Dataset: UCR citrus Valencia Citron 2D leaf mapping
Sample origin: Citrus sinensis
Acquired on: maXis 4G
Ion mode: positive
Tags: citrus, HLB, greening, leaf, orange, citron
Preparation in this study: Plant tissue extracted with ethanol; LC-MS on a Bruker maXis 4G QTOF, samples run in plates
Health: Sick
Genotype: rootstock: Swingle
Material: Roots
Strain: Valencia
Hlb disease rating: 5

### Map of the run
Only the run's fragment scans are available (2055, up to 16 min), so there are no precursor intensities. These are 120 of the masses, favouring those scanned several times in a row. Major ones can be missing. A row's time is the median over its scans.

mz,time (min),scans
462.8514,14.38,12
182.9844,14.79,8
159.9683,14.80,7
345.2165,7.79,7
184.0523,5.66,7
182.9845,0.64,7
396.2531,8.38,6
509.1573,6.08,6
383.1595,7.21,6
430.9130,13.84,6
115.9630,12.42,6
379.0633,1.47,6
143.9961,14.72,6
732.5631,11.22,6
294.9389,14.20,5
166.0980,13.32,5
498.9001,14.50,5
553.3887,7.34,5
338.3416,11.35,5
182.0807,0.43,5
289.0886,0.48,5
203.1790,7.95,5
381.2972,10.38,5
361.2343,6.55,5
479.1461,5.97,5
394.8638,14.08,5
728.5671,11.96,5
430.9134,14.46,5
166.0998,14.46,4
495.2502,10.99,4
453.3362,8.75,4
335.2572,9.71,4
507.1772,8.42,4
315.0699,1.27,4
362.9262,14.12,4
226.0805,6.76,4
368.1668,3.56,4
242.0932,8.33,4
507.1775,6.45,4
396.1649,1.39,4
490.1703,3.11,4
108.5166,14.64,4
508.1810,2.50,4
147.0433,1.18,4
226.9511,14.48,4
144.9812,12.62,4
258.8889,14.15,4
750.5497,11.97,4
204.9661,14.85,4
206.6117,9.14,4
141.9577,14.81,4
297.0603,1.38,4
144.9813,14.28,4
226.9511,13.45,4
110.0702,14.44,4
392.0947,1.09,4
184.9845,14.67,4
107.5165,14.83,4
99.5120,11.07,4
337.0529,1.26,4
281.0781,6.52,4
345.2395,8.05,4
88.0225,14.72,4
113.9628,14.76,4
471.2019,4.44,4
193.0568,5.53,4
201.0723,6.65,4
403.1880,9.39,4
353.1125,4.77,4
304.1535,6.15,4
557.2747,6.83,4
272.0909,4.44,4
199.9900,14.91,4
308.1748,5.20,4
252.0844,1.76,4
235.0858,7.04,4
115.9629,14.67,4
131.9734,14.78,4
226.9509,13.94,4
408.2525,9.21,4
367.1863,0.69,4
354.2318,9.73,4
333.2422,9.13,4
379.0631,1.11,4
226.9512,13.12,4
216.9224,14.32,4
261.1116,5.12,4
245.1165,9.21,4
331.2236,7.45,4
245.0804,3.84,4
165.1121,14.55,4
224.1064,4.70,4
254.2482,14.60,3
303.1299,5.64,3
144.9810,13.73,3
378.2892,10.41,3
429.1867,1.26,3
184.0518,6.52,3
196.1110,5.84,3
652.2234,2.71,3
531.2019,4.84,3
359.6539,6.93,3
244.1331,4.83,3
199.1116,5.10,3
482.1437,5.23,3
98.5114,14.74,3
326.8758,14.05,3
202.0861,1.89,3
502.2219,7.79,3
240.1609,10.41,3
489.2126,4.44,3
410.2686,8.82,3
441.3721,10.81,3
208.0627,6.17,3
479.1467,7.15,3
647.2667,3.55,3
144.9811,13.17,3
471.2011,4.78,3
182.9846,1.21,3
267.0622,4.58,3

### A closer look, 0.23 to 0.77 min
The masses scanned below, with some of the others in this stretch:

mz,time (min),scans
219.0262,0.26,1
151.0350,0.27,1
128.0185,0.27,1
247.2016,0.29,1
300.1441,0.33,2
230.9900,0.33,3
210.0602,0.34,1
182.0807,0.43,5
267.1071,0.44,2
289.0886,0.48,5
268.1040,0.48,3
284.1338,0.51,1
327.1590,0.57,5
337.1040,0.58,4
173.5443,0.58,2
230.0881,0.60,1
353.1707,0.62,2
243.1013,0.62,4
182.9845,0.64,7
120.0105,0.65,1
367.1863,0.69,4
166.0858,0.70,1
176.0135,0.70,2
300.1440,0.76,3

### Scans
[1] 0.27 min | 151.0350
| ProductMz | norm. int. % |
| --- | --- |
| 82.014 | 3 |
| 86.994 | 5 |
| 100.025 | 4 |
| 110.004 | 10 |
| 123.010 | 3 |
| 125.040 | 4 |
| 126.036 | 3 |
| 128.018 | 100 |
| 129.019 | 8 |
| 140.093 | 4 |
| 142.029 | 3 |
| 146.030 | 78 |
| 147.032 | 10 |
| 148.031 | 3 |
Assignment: Reads as magnesium adduct ion (MgC5H7N2O2+).

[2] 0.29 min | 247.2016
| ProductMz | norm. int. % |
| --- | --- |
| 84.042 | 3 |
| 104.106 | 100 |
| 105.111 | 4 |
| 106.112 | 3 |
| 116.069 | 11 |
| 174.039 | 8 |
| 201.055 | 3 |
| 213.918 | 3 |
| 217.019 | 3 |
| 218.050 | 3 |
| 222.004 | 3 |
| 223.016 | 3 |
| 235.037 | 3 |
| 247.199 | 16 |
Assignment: By mass alone: 116.069 C5H10NO2+, 104.106 C5H14NO+. Often a marker: 104.106 (choline); isomers are possible. Tentative formulas, best first: C12H27N2O3+, score 0.13. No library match.

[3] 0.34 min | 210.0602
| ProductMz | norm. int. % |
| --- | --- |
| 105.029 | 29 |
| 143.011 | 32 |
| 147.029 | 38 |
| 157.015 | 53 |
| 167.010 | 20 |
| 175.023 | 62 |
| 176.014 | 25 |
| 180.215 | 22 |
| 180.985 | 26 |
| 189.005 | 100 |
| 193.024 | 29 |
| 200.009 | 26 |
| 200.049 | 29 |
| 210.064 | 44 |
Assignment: Composition C6H12NO7+; not identified further. This scan alone may not settle the call. Much of the strong signal is not assigned to this ion.

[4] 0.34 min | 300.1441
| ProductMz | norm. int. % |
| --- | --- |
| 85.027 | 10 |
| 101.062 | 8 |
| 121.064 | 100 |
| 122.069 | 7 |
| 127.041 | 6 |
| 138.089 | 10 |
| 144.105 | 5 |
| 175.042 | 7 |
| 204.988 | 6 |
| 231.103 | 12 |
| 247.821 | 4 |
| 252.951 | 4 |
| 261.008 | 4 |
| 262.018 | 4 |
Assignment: Composition C14H22NO6+; not identified further. This scan alone may not settle the call.
Assigned peaks: 121.064: C8H9O+

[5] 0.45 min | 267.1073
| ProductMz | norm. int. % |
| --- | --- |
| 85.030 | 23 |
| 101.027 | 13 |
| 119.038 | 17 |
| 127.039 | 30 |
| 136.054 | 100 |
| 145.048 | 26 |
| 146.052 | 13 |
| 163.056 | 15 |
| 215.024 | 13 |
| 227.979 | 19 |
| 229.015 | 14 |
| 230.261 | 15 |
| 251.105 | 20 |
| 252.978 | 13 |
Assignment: Composition C10H19O8+; not identified further. This scan alone may not settle the call. Much of the strong signal is not assigned to this ion.

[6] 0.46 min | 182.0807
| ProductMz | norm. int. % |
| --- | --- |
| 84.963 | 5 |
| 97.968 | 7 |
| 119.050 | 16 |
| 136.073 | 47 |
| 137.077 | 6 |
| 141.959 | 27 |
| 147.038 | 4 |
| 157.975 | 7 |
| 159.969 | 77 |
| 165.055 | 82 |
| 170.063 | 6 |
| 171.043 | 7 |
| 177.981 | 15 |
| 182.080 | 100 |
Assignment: Composition C9H12NO3+; not identified further.

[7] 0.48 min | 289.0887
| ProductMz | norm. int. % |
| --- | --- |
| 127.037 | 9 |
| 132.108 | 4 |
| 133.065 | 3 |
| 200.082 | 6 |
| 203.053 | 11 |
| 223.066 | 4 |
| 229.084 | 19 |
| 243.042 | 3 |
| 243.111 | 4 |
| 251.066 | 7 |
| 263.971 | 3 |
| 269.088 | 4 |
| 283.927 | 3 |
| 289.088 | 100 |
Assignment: Composition C10H18NaO8+; not identified further. This scan alone may not settle the call.

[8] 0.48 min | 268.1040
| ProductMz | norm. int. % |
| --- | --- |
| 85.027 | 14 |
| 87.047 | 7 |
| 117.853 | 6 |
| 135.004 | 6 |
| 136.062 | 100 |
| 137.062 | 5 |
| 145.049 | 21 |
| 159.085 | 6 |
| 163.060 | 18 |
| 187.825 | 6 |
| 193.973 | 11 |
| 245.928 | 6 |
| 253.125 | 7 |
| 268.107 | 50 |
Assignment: [M+H]+ of C10H13N5O4; a weak lead is Adenosine, Nc1ncnc2c1ncn2C1OC(CO)C(O)C1O or something close to it.
Candidates for C10H13N5O4 [M+H]+, with the chance of each: Adenosine, Nc1ncnc2c1ncn2C1OC(CO)C(O)C1O: 24%; 2-(hydroxymethyl)-5-(2-imino-1H-purin-9-yl)oxolane-3,4-diol, N=c1nc2c(c[nH]1)ncn2C1OC(CO)C(O)C1O: 4%; other: 72%
Assigned peaks: 136.062: C5H6N5+; 145.049: C6H9O4+; 163.060: C7H7N4O+

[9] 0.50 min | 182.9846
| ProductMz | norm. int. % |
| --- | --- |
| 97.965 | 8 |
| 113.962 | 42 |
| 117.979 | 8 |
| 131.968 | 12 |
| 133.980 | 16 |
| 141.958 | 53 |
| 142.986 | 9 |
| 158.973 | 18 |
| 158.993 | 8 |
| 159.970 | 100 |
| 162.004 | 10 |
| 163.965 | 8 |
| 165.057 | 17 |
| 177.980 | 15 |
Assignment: Reads as inorganic or metal-containing ion. This scan alone may not settle the call.

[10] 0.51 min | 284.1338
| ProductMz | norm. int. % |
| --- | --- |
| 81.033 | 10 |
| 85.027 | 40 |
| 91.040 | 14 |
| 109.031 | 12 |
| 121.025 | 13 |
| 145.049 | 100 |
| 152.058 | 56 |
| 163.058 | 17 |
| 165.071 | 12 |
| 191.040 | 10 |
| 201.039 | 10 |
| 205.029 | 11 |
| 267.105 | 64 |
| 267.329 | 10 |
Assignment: Best ion formula, uncertain: C10H22NO8+.
Assigned peaks: 81.033: C5H5O+; 91.040: C3H7O3+; 145.049: C6H9O4+; 163.058: C6H11O5+; 267.105: C10H19O8+ (loss of NH3)

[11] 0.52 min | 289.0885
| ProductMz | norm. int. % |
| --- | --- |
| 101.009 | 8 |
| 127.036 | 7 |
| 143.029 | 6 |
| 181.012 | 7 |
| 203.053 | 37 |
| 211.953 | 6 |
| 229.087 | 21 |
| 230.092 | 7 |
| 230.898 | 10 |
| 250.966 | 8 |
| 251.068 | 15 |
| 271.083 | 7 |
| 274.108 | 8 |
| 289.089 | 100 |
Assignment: Composition C10H18NaO8+; not identified further. This scan alone may not settle the call.

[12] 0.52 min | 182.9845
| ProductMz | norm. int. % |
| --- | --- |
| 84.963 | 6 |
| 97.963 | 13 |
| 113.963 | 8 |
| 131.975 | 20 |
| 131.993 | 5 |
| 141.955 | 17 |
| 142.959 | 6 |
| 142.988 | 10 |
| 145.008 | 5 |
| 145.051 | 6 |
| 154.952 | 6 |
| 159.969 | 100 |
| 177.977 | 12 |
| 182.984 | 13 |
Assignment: Reads as inorganic or metal-containing ion.

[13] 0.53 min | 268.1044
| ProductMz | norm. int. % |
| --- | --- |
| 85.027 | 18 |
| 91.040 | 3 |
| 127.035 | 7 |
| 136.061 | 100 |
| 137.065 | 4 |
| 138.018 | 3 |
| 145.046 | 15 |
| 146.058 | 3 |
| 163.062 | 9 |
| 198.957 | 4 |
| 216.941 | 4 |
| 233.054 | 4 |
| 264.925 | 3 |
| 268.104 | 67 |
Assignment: [M+H]+ of C10H13N5O4; a weak lead is Adenosine, Nc1ncnc2c1ncn2C1OC(CO)C(O)C1O or something close to it.
Candidates for C10H13N5O4 [M+H]+, with the chance of each: Adenosine, Nc1ncnc2c1ncn2C1OC(CO)C(O)C1O: 50%; other: 50%
Assigned peaks: 163.062: C7H7N4O+; 268.104: C10H14N5O4+ (precursor)

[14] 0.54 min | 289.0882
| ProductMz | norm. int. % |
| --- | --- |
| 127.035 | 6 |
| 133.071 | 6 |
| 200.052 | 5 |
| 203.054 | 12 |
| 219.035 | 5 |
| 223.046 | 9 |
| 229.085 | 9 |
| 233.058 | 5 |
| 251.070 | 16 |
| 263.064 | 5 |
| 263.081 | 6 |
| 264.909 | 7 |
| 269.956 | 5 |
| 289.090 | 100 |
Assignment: Composition C10H18NaO8+; not identified further. This scan alone may not settle the call.

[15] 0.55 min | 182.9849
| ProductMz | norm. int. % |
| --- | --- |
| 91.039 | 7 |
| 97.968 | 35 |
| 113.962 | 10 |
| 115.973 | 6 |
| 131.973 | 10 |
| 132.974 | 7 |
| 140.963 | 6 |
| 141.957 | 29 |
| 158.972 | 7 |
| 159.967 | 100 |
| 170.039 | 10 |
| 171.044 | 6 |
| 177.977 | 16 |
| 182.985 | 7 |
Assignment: Reads as inorganic or metal-containing ion.

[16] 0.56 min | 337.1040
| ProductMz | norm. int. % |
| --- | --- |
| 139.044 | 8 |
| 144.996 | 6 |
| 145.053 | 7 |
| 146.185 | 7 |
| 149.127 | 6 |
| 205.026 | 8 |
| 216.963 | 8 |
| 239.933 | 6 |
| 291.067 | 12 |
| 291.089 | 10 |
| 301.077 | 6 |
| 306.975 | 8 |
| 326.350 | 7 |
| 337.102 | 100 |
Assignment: Best ion formula, uncertain: C16H21N2O2S2+. This scan alone may not settle the call.

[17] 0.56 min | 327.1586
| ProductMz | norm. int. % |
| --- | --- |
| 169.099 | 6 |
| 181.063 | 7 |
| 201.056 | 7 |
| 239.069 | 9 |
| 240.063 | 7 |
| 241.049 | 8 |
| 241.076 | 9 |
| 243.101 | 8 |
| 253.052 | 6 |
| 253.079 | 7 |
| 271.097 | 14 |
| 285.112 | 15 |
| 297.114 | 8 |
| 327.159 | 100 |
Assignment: Best ion formula, uncertain: C20H23O4+.

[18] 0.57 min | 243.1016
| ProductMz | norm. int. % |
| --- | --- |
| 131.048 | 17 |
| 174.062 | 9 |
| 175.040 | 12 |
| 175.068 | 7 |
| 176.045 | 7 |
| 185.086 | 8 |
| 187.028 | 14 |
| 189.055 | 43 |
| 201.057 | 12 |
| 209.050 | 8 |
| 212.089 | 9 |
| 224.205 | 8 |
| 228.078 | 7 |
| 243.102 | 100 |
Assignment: Composition C15H15O3+; not identified further.

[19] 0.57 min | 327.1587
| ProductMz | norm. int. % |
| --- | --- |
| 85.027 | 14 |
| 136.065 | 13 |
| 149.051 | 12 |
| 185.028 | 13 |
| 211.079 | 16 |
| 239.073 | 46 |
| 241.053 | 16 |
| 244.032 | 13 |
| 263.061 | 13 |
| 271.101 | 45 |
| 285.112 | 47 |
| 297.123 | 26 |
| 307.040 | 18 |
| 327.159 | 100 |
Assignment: Best ion formula, uncertain: C20H23O4+. Much of the strong signal is not assigned to this ion.

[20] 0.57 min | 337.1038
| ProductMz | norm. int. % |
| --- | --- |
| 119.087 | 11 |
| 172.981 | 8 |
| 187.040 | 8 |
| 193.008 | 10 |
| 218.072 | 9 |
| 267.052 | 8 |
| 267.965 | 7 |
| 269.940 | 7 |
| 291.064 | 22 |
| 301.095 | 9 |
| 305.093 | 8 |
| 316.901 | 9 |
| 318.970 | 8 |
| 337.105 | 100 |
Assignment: Best ion formula, uncertain: C16H21N2O2S2+. This scan alone may not settle the call.

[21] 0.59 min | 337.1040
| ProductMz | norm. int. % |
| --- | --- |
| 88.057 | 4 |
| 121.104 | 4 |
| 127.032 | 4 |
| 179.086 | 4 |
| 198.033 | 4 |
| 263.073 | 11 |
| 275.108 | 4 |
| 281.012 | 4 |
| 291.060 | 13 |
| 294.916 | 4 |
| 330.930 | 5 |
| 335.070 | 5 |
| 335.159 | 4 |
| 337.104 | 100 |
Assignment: Best ion formula, uncertain: C16H21N2O2S2+. This scan alone may not settle the call.

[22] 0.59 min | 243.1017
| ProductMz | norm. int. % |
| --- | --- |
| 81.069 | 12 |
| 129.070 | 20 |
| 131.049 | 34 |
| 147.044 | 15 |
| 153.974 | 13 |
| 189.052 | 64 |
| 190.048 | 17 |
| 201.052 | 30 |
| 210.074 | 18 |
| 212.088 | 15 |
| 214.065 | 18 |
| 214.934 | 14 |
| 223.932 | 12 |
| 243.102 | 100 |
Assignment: Composition C15H15O3+; not identified further. Much of the strong signal is not assigned to this ion.

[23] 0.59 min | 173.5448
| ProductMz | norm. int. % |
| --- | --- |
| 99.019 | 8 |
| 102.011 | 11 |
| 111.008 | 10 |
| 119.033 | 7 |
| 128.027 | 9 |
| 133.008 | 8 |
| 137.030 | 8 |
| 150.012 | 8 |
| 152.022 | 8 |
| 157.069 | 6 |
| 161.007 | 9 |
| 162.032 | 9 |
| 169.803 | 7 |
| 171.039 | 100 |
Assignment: No confident formula. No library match.

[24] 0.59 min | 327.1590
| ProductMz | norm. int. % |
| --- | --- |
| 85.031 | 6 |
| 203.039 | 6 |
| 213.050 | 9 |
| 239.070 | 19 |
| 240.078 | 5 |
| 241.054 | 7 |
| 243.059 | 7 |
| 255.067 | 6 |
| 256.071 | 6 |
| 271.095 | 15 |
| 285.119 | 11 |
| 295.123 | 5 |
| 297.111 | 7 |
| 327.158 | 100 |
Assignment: Best ion formula, uncertain: C20H23O4+.

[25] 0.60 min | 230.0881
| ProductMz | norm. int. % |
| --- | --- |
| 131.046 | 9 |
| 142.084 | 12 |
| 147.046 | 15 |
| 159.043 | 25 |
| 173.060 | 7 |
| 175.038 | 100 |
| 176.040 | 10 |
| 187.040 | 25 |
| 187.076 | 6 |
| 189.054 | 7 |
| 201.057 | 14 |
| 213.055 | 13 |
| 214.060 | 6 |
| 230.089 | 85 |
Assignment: Likely formula C14H12O3 ([M+H]+, ion C14H13O3+). What was isolated is the M+1 isotope of that ion.

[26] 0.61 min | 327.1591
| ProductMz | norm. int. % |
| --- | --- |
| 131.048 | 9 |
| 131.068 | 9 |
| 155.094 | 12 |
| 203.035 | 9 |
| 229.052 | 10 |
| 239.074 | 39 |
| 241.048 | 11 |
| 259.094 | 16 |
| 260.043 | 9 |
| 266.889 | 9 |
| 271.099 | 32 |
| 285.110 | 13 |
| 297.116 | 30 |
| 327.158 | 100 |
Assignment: Best ion formula, uncertain: C20H23O4+.

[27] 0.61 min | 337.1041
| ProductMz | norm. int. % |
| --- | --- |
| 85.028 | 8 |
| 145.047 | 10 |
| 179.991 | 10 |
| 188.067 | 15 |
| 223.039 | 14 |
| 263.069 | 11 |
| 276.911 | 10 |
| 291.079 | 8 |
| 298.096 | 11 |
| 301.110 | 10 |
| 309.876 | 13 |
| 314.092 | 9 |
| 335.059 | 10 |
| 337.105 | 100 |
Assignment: Best ion formula, uncertain: C16H21N2O2S2+. This scan alone may not settle the call.

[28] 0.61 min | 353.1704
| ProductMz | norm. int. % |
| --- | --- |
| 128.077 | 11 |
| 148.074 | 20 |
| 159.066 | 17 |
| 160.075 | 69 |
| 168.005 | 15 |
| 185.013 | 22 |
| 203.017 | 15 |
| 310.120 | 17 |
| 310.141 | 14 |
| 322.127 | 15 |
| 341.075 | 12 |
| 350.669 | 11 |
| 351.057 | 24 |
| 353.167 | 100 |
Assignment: [M+H]+ of C17H24N2O6; a weak lead is CNCCc1c[nH]c2ccc(OC3OC(CO)C(O)C(O)C3O)cc12 or something close to it. This scan alone may not settle the call.
Assigned peaks: 159.066: C7H11O4+; 160.075: C10H10NO+; 322.127: C16H20NO6+ (loss of CH5N); 353.167: C17H25N2O6+ (precursor)

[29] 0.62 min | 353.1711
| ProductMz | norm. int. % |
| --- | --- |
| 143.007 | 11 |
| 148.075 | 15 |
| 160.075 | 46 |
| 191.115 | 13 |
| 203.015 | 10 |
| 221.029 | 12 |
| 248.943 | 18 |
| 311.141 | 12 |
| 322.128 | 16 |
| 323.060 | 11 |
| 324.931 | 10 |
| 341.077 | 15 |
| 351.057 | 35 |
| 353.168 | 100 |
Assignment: Composition C17H25N2O6+; not identified further. This scan alone may not settle the call.

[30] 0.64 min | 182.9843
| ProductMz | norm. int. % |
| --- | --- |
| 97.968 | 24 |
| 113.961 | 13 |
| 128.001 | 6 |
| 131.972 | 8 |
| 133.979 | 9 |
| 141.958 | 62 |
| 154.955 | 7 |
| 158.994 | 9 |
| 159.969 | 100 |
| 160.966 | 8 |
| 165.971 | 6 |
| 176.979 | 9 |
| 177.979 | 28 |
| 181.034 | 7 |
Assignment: Reads as inorganic or metal-containing ion.

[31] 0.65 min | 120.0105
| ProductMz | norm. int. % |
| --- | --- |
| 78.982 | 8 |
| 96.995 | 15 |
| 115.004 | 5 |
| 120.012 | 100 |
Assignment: Best ion formula, uncertain: C3H6NO2S+. This scan alone may not settle the call.

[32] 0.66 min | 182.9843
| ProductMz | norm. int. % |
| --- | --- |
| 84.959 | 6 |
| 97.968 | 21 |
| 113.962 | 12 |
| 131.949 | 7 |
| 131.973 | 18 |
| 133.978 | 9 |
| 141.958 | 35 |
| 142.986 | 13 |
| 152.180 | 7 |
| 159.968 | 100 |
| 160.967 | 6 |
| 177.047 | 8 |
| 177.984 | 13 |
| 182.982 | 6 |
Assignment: Reads as inorganic or metal-containing ion.

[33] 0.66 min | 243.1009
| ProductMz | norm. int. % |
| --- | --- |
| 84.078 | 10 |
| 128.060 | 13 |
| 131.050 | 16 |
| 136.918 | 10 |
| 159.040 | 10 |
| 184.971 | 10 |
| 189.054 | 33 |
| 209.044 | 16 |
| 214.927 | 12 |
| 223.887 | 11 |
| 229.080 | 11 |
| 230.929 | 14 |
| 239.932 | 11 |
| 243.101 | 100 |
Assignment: Best ion formula, uncertain: C15H15O3+.

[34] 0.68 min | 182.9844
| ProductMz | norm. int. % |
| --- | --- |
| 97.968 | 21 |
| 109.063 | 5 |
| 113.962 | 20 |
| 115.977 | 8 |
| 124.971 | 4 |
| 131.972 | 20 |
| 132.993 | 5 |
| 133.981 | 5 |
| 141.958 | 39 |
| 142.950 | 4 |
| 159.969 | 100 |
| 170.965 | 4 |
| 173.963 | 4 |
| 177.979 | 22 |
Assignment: Reads as inorganic or metal-containing ion.

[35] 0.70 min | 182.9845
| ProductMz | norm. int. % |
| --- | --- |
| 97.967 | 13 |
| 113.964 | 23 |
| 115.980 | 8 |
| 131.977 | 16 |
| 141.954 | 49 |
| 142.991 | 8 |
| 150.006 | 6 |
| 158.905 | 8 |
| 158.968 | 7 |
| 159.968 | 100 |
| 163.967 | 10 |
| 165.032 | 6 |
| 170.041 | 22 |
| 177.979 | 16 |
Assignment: Reads as inorganic or metal-containing ion.

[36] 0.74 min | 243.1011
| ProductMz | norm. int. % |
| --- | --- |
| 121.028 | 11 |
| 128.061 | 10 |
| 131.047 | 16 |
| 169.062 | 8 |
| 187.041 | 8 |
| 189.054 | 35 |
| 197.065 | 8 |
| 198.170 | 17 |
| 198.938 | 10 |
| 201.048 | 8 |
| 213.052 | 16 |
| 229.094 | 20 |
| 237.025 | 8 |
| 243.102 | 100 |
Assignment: Best ion formula, uncertain: C15H15O3+.

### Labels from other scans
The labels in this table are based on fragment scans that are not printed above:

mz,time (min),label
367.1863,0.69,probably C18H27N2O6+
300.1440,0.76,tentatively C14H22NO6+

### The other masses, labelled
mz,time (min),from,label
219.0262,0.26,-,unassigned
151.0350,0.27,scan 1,probably a magnesium adduct ion
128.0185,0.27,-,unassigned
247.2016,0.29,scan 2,unassigned
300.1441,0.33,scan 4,probably C14H22NO6+
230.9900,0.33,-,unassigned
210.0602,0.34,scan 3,probably C6H12NO7+ (the spectrum may be mixed)
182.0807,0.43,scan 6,probably C9H12NO3+
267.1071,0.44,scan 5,probably C10H19O8+ (the spectrum may be mixed)
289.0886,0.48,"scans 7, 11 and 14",probably C10H18NaO8+
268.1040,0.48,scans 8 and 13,"tentatively Adenosine or an isomer, C10H13N5O4 [M+H]+"
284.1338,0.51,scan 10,tentatively C10H22NO8+
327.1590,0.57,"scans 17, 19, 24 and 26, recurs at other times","tentatively C20H23O4+ (perhaps background, or a peak's tail)"
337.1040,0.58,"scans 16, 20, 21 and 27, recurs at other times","tentatively C16H21N2O2S2+ (perhaps background, or a peak's tail)"
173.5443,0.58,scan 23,unassigned
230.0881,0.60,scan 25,perhaps an isotope peak of C14H13O3+
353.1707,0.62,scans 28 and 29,"tentatively CNCCc1c[nH]c2ccc(OC3OC(CO)C(O)C(O)C3O)cc12 or an isomer, C17H24N2O6 [M+H]+"
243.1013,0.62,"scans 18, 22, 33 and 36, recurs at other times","probably C15H15O3+ (perhaps background, or a peak's tail)"
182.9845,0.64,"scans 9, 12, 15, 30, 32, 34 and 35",probably an inorganic or metal-containing ion
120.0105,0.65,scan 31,tentatively C3H6NO2S+
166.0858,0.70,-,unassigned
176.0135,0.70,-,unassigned